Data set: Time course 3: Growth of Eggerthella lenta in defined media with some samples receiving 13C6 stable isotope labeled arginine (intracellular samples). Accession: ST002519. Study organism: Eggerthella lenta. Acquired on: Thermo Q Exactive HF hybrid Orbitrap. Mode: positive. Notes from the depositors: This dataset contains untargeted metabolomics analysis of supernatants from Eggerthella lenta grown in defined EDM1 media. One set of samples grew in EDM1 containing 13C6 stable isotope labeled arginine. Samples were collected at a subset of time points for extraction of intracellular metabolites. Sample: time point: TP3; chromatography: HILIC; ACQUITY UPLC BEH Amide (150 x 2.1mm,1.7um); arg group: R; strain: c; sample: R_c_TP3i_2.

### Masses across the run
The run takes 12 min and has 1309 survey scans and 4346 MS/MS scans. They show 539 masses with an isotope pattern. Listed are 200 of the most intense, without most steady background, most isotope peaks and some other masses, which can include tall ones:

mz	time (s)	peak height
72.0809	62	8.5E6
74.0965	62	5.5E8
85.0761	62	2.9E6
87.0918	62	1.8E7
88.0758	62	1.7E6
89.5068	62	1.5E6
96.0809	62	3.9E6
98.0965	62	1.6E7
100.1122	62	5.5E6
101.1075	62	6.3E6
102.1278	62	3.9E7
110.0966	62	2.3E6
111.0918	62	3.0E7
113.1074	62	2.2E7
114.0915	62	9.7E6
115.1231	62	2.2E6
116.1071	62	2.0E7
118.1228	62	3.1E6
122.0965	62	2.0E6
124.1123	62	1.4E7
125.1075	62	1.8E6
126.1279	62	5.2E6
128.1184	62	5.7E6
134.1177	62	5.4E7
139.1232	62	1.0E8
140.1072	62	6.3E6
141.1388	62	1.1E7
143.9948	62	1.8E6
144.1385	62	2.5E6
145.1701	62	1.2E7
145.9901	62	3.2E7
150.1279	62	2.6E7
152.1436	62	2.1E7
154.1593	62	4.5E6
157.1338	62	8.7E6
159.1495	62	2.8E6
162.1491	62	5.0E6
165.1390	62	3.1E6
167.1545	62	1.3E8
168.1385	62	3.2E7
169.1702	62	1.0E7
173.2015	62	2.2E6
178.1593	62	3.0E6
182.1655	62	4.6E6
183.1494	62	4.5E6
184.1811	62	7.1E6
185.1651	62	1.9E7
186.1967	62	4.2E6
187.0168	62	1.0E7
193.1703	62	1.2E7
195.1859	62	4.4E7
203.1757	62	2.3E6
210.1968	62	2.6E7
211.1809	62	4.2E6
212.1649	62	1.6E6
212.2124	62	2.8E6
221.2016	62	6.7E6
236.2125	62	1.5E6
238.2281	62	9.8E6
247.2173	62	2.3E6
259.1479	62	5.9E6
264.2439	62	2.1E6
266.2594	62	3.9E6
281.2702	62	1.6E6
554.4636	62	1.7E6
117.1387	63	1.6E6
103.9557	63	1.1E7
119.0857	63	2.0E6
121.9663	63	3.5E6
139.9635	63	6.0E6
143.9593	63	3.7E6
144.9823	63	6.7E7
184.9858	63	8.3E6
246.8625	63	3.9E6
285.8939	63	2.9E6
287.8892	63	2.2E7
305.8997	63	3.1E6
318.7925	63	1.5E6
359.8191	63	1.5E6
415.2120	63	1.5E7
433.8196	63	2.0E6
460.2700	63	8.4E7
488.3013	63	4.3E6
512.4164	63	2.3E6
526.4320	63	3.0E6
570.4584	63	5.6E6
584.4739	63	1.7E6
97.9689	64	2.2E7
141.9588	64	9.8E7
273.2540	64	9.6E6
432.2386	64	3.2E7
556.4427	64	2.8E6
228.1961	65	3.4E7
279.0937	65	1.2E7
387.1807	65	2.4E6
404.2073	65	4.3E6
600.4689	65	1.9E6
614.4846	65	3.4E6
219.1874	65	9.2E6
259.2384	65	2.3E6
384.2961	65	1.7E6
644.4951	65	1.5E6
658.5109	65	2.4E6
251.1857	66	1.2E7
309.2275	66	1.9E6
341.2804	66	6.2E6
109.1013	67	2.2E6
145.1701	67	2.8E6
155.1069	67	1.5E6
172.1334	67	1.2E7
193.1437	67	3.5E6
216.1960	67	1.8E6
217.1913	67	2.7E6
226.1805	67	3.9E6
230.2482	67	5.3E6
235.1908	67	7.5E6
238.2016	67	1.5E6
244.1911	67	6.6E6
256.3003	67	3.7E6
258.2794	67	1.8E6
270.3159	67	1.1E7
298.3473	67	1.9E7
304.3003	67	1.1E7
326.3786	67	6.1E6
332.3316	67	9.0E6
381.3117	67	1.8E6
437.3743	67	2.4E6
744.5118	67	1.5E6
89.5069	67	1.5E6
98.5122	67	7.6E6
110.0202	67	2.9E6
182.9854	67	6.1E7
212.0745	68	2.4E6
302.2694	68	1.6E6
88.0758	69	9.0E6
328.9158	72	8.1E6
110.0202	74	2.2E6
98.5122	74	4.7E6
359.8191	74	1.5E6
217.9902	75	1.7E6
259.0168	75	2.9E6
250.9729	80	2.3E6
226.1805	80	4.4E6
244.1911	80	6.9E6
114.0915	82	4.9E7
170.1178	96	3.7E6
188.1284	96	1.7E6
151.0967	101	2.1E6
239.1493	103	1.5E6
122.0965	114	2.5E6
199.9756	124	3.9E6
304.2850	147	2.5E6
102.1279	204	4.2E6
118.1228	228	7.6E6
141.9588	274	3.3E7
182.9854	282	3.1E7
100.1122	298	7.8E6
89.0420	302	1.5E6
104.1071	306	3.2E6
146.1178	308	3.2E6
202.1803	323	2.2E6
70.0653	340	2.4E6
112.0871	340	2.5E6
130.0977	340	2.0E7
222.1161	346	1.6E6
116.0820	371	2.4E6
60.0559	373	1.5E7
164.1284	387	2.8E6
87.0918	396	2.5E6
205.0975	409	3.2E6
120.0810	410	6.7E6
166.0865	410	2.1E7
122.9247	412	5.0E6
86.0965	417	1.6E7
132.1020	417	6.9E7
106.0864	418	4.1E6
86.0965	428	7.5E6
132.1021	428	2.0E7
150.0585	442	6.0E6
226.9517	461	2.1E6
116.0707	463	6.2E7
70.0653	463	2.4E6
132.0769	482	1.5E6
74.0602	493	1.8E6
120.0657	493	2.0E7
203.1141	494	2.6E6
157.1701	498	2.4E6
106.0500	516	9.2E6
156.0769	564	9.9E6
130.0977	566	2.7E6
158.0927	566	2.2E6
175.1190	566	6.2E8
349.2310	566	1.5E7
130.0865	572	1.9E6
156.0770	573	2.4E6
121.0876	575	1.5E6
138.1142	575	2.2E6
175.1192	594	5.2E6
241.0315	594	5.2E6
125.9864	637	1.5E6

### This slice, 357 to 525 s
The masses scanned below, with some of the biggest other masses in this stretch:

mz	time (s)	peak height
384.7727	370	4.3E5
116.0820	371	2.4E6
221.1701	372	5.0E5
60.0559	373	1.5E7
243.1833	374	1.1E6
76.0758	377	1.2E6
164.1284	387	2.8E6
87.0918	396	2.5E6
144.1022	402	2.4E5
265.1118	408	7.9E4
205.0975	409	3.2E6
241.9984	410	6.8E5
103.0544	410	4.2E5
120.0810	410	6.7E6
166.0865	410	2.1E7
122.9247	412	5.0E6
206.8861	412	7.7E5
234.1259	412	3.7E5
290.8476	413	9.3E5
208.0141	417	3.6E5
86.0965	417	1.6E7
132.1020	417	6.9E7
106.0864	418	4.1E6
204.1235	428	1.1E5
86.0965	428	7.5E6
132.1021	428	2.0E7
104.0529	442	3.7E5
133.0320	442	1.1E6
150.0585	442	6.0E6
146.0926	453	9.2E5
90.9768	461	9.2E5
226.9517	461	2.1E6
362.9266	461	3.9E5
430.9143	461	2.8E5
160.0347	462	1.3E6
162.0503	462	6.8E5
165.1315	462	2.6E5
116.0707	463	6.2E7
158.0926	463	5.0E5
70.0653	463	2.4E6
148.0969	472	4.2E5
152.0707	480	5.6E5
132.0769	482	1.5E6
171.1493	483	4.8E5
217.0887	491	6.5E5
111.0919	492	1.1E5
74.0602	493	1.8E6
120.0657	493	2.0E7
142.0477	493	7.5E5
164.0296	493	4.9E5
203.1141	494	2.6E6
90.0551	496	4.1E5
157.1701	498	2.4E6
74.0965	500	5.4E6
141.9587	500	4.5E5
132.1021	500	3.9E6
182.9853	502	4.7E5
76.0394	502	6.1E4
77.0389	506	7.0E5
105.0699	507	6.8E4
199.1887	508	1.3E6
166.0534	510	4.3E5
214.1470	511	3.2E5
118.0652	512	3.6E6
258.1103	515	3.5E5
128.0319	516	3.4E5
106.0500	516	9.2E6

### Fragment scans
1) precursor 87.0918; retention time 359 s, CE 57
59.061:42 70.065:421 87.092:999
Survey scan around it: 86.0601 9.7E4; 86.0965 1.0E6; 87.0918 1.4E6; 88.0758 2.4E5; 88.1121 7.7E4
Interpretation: [M+H]+ of C4H10N2; best candidate, uncertain: Piperazine, C1CNCCN1.
Peaks:
  59.061: C2H7N2+ (C2H4 lost)
  70.065: C4H8N+ (NH3 lost)
  87.092: precursor
Structure candidates for C4H10N2 [M+H]+, most likely first:
  Piperazine, C1CNCCN1 (69%)
  pyrrolidin-3-amine, NC1CCNC1 (4%)
  something else (27%)

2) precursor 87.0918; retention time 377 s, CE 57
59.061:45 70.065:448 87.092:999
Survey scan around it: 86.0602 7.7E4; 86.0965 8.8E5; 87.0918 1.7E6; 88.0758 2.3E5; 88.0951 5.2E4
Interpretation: [M+H]+ of C4H10N2; best candidate, uncertain: Piperazine, C1CNCCN1.
Peaks:
  59.061: C2H7N2+ (C2H4 lost)
  70.065: C4H8N+ (NH3 lost)
  87.092: precursor
Structure candidates for C4H10N2 [M+H]+, most likely first:
  Piperazine, C1CNCCN1 (69%)
  pyrrolidin-3-amine, NC1CCNC1 (4%)
  something else (27%)

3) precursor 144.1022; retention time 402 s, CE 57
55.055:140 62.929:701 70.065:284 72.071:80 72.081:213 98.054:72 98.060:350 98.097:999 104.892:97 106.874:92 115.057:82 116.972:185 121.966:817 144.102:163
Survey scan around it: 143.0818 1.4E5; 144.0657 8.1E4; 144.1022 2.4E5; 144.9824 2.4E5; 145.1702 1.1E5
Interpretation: Ion formula C7H14NO2+; adduct and structure open.
Peaks:
  55.055: C4H7+ (C3H7NO2 lost)
  70.065: C4H8N+ (C3H6O2 lost)
  72.081: C4H10N+ (C3H4O2 lost)
  98.060: C5H8NO+ (C2H6O lost)
  98.097: C6H12N+ (CH2O2 lost)
  144.102: precursor

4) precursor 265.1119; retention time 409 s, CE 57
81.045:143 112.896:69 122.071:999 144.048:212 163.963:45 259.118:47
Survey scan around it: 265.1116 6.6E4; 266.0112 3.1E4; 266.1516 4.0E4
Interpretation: Ion formula C12H17N4OS+; adduct and structure open.
Peaks:
  81.045: C4H5N2+
  122.071: C6H8N3+
  144.048: C6H10NOS+

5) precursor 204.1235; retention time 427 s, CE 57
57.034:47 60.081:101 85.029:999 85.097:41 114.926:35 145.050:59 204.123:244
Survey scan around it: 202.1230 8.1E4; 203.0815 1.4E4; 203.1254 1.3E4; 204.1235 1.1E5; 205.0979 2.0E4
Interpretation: Ion formula C9H18NO4+; adduct and structure open.
Peaks:
  57.034: C3H5O+
  60.081: C3H10N+
  85.029: C4H5O2+
  145.050: C6H9O4+ (C3H9N lost)
  204.123: precursor

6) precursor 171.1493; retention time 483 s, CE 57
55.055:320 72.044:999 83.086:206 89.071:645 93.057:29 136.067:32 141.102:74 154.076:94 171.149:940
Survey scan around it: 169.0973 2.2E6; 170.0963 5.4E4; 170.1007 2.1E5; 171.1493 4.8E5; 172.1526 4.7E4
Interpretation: Likely formula C9H18N2O ([M+H]+, ion C9H19N2O+).
Peaks:
  55.055: C4H7+
  72.044: C3H6NO+ (C6H13N lost)
  83.086: C6H11+ (C3H8N2O lost)
  89.071: C3H9N2O+ (C6H10 lost)
  141.102: C7H13N2O+ (C2H6 lost)
  171.149: precursor
Structure candidates for C9H18N2O [M+H]+, most likely first:
  3-Cyclohexyl-1,1-dimethylurea, CN(C)C(=O)NC1CCCCC1 (27%)
  something else (73%)

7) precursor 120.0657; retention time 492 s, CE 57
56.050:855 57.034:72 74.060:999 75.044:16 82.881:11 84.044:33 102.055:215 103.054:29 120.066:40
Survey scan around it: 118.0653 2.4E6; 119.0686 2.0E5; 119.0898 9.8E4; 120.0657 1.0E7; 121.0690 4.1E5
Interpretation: Likely formula C4H9NO3 ([M+H]+, ion C4H10NO3+). Class: Carboxylic acids and derivatives.
Peaks:
  56.050: C3H6N+ (CH2O2 + H2O lost)
  57.034: C3H5O+ (CH5NO2 lost)
  74.060: C3H8NO+ (CH2O2 lost)
  102.055: C4H8NO2+ (H2O lost)
  120.066: precursor
Structure candidates for C4H9NO3 [M+H]+, most likely first:
  threonine, CC(O)C(N)C(=O)O (16%)
  something else (84%)

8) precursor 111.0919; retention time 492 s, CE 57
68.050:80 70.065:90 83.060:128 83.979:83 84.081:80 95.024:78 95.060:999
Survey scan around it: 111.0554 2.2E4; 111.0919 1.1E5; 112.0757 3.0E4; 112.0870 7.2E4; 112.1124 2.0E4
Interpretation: Ion formula C6H11N2+; adduct and structure open.
Peaks:
  68.050: C4H6N+ (C2H5N lost)
  70.065: C4H8N+ (C2H3N lost)
  83.060: C4H7N2+ (C2H4 lost)
  84.081: C5H10N+ (HCN lost)
  95.060: C5H7N2+ (CH4 lost)

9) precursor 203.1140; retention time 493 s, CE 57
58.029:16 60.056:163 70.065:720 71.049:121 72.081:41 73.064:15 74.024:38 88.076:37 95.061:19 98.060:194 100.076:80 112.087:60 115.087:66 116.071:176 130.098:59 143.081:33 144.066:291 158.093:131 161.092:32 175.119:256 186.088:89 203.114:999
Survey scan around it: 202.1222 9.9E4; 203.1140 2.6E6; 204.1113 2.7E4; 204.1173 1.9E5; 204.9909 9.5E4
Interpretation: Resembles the [M+H]+ spectrum of C4:0 N-Acyl Arginine (CCCC(=O)NC(CCCN=C(N)N)C(=O)O, m/z 245.1608); the precursor differs by -C3H6. Likely C7H14N4O3, observed as [M+H]+. The link is tentative.
Peaks:
  58.029: C2H4NO+
  70.065: C4H8N+
  71.049: C4H7O+
  72.081: C4H10N+
  74.024: C2H4NO2+
  88.076: C4H10NO+
  95.061: C5H7N2+
  98.060: C5H8NO+
  100.076: C5H10NO+
  112.087: C5H10N3+ (C2H5NO3 lost)
  115.087: C5H11N2O+ (C2H4N2O2 lost)
  116.071: C5H10NO2+ (C2H5N3O lost)
  130.098: C5H12N3O+ (C2H3NO2 lost)
  143.081: C6H11N2O2+ (CH4N2O lost)
  144.066: C6H10NO3+ (CH5N3 lost)
  158.093: C6H12N3O2+ (CH3NO lost)
  161.092: C6H13N2O3+ (CH2N2 lost)
  175.119: C6H15N4O2+ (CO lost)
  186.088: C7H12N3O3+ (NH3 lost)
  203.114: precursor

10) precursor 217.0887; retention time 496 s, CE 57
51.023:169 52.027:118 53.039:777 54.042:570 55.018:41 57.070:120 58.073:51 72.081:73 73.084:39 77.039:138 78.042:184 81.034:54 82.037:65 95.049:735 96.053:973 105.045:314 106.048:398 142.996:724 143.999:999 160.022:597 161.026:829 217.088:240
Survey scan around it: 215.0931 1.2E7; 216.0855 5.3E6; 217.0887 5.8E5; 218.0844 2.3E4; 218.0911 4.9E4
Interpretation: Likely magnesium adduct ion: MgC4H16N3O4Na+.

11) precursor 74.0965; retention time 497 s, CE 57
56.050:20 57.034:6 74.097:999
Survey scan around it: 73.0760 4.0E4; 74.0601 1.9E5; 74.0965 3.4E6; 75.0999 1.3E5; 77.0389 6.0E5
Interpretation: Ion formula C4H12N+; adduct and structure open.

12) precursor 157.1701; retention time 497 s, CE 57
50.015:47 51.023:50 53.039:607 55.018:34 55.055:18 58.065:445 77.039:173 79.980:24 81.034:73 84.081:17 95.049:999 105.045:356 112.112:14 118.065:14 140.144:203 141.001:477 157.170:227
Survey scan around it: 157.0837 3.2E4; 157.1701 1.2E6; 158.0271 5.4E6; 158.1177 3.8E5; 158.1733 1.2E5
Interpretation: Likely formula C9H20N2 ([M+H]+, ion C9H21N2+). Some main peaks are unassigned, so the spectrum may be mixed.

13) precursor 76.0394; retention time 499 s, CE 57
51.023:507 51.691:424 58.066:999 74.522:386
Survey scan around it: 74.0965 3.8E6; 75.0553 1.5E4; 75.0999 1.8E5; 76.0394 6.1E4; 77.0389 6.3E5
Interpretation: Ion formula C2H6NO2+; adduct and structure open. Some main peaks are unassigned, so the spectrum may be mixed.

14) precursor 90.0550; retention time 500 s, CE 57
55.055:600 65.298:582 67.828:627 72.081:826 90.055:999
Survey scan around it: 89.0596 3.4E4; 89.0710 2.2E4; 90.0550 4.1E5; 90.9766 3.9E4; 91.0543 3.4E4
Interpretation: Ion formula probably C3H8NO2+. Some main peaks are unassigned, so the spectrum may be mixed.

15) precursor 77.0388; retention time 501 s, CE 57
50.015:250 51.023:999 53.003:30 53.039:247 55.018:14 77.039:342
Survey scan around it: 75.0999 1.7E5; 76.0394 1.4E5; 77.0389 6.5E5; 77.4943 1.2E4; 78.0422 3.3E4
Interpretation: Ion formula C6H5+; adduct and structure open. Possibly formed in the source.
Peaks:
  50.015: C4H2+•
  51.023: C4H3+ (C2H2 lost)
  77.039: precursor

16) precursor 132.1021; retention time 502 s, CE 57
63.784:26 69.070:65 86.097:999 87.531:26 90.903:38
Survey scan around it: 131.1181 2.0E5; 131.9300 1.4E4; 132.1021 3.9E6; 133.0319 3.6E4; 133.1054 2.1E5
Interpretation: Likely formula C6H13NO2 ([M+H]+, ion C6H14NO2+).
Peaks:
  69.070: C5H9+ (CH5NO2 lost)
  86.097: C5H12N+ (CH2O2 lost)
Structure candidates for C6H13NO2 [M+H]+, most likely first:
  Leucine, CC(C)CC(N)C(=O)O (34%)
  Isoleucine, CCC(C)C(N)C(=O)O (8%)
  Norleucine, CCCCC(N)C(=O)O (3%)
  something else (55%)

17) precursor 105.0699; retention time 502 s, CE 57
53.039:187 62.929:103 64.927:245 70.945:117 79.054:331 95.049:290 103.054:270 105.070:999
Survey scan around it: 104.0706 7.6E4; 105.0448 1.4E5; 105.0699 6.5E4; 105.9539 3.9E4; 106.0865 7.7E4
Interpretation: Ion formula C8H9+; adduct and structure open. A better scan would help confirm this. The spectrum may be mixed.

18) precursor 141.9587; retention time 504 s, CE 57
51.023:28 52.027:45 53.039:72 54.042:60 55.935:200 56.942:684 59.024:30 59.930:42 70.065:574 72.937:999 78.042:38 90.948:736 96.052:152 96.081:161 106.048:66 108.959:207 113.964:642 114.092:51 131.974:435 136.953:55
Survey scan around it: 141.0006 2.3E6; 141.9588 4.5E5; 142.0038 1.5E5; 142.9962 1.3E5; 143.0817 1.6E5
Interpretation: Reads as inorganic or metal-containing ion.

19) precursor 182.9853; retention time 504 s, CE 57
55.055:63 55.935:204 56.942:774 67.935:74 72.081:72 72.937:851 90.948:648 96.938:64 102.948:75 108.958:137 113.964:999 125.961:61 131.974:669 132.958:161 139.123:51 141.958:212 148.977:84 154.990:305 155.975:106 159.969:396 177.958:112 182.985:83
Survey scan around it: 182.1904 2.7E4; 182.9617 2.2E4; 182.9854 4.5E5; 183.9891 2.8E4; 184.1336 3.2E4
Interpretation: Reads as inorganic or metal-containing ion.

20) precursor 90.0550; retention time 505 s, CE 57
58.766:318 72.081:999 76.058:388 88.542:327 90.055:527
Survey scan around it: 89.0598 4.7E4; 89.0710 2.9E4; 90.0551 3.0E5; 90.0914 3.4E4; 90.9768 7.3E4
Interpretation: Ion formula C3H8NO2+; adduct and structure open. A better scan would help confirm this. Some main peaks are unassigned, so the spectrum may be mixed.

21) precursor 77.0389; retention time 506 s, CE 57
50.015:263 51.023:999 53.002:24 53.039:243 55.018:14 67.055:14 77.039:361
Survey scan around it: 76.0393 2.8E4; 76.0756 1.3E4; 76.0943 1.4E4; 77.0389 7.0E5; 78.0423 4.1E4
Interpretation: Ion formula C6H5+; adduct and structure open. Possibly formed in the source.
Peaks:
  50.015: C4H2+•
  51.023: C4H3+ (C2H2 lost)
  77.039: precursor

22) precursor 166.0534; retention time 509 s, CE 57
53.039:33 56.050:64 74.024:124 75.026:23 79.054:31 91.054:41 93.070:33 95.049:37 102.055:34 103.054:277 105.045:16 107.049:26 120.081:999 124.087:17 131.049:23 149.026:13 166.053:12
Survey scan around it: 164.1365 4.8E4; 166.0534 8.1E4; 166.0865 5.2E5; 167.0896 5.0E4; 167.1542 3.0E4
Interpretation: Ion formula probably C5H12NO3S+. Some main peaks are unassigned, so the spectrum may be mixed. The spectrum may be mixed.

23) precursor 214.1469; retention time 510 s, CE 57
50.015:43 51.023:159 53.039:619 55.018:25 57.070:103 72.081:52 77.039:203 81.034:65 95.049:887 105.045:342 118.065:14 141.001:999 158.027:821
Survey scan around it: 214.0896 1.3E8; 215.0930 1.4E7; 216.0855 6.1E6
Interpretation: Not annotated. The spectrum may be mixed.

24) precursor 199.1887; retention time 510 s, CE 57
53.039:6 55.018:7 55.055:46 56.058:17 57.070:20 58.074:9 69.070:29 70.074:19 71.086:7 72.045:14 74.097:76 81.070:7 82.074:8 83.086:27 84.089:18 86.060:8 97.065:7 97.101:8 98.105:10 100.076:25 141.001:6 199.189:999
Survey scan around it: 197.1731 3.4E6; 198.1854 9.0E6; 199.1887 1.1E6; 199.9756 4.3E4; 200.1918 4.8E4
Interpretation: Small ions: 74.097 C4H12N+.

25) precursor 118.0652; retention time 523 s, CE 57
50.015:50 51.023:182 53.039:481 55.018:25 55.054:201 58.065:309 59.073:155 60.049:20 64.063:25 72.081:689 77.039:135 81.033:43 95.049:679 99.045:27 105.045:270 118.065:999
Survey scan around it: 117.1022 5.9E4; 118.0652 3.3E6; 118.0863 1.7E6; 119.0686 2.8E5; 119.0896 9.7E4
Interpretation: Ion formula C8H8N+; adduct and structure open.

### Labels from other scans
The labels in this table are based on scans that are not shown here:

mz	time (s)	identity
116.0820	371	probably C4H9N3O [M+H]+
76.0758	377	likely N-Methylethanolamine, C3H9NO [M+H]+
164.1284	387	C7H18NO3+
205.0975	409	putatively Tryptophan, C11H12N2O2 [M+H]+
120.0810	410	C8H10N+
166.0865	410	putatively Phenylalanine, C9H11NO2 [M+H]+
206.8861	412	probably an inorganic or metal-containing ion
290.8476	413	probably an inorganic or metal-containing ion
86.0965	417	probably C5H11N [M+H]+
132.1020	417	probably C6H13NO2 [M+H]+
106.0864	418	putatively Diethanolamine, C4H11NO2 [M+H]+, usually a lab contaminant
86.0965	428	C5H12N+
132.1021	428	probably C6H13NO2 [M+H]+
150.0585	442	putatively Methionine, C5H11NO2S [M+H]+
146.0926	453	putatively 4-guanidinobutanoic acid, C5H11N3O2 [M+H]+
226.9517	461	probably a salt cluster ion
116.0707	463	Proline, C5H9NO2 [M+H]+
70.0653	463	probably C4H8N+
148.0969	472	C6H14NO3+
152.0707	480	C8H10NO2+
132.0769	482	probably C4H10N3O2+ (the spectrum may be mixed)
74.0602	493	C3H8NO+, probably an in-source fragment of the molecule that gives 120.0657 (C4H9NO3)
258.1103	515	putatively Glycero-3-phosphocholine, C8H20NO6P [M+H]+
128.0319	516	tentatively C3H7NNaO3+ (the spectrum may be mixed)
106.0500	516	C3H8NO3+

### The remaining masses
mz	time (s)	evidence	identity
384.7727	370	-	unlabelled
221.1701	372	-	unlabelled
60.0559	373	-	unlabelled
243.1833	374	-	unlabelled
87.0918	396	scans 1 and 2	tentatively Piperazine, C4H10N2 [M+H]+
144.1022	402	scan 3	C7H14NO2+
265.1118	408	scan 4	C12H17N4OS+
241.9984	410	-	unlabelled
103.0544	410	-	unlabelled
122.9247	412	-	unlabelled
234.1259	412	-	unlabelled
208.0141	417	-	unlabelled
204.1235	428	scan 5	C9H18NO4+
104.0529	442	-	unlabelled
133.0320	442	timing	probably [M+H-NH3]+ of the molecule that gives 150.0585 (putatively Methionine)
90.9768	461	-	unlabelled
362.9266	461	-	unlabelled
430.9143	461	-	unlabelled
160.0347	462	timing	probably [M+2Na-H]+ of the molecule that gives 116.0707 (Proline)
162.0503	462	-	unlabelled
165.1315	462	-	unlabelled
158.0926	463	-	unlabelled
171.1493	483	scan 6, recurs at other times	probably C9H18N2O [M+H]+ (perhaps background, or a peak's tail)
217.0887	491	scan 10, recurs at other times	probably a magnesium adduct ion (perhaps background, or a peak's tail)
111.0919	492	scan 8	C6H11N2+
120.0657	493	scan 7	probably C4H9NO3 [M+H]+
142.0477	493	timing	probably [M+Na]+ of the molecule that gives 120.0657 (C4H9NO3)
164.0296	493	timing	probably [M+2Na-H]+ of the molecule that gives 120.0657 (C4H9NO3)
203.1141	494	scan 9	probably C7H14N4O3 [M+H]+
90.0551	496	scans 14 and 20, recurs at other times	tentatively C3H8NO2+ (the spectrum may be mixed) (perhaps background, or a peak's tail)
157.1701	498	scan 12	probably C9H20N2 [M+H]+ (the spectrum may be mixed)
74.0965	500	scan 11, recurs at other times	probably C4H12N+ (perhaps background, or a peak's tail)
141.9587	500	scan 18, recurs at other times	probably an inorganic or metal-containing ion (perhaps background, or a peak's tail)
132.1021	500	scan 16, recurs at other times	probably C6H13NO2 [M+H]+ (perhaps background, or a peak's tail)
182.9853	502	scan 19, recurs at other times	probably an inorganic or metal-containing ion (perhaps background, or a peak's tail)
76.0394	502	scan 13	probably C2H6NO2+ (the spectrum may be mixed)
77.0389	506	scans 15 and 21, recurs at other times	C6H5+ (perhaps background, or a peak's tail)
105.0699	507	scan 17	probably C8H9+ (the spectrum may be mixed)
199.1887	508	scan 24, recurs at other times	unlabelled (perhaps background, or a peak's tail)
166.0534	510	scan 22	tentatively C5H12NO3S+ (the spectrum may be mixed)
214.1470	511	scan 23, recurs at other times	unlabelled (perhaps background, or a peak's tail)
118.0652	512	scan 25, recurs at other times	probably C8H8N+ (perhaps background, or a peak's tail)

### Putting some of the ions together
- At 442 s, 2 masses probably come from one molecule, putatively Methionine (C5H11NO2S): 150.0585 [M+H]+ and 133.0320 [M+H-NH3]+.
- At 463 s, 2 masses probably come from one molecule, Proline (C5H9NO2): 116.0707 [M+H]+ and 160.0347 [M+2Na-H]+.
- At 493 s, 4 masses probably come from one molecule, C4H9NO3: 120.0657 [M+H]+, 142.0477 [M+Na]+, 164.0296 [M+2Na-H]+ and 74.0602 fragment.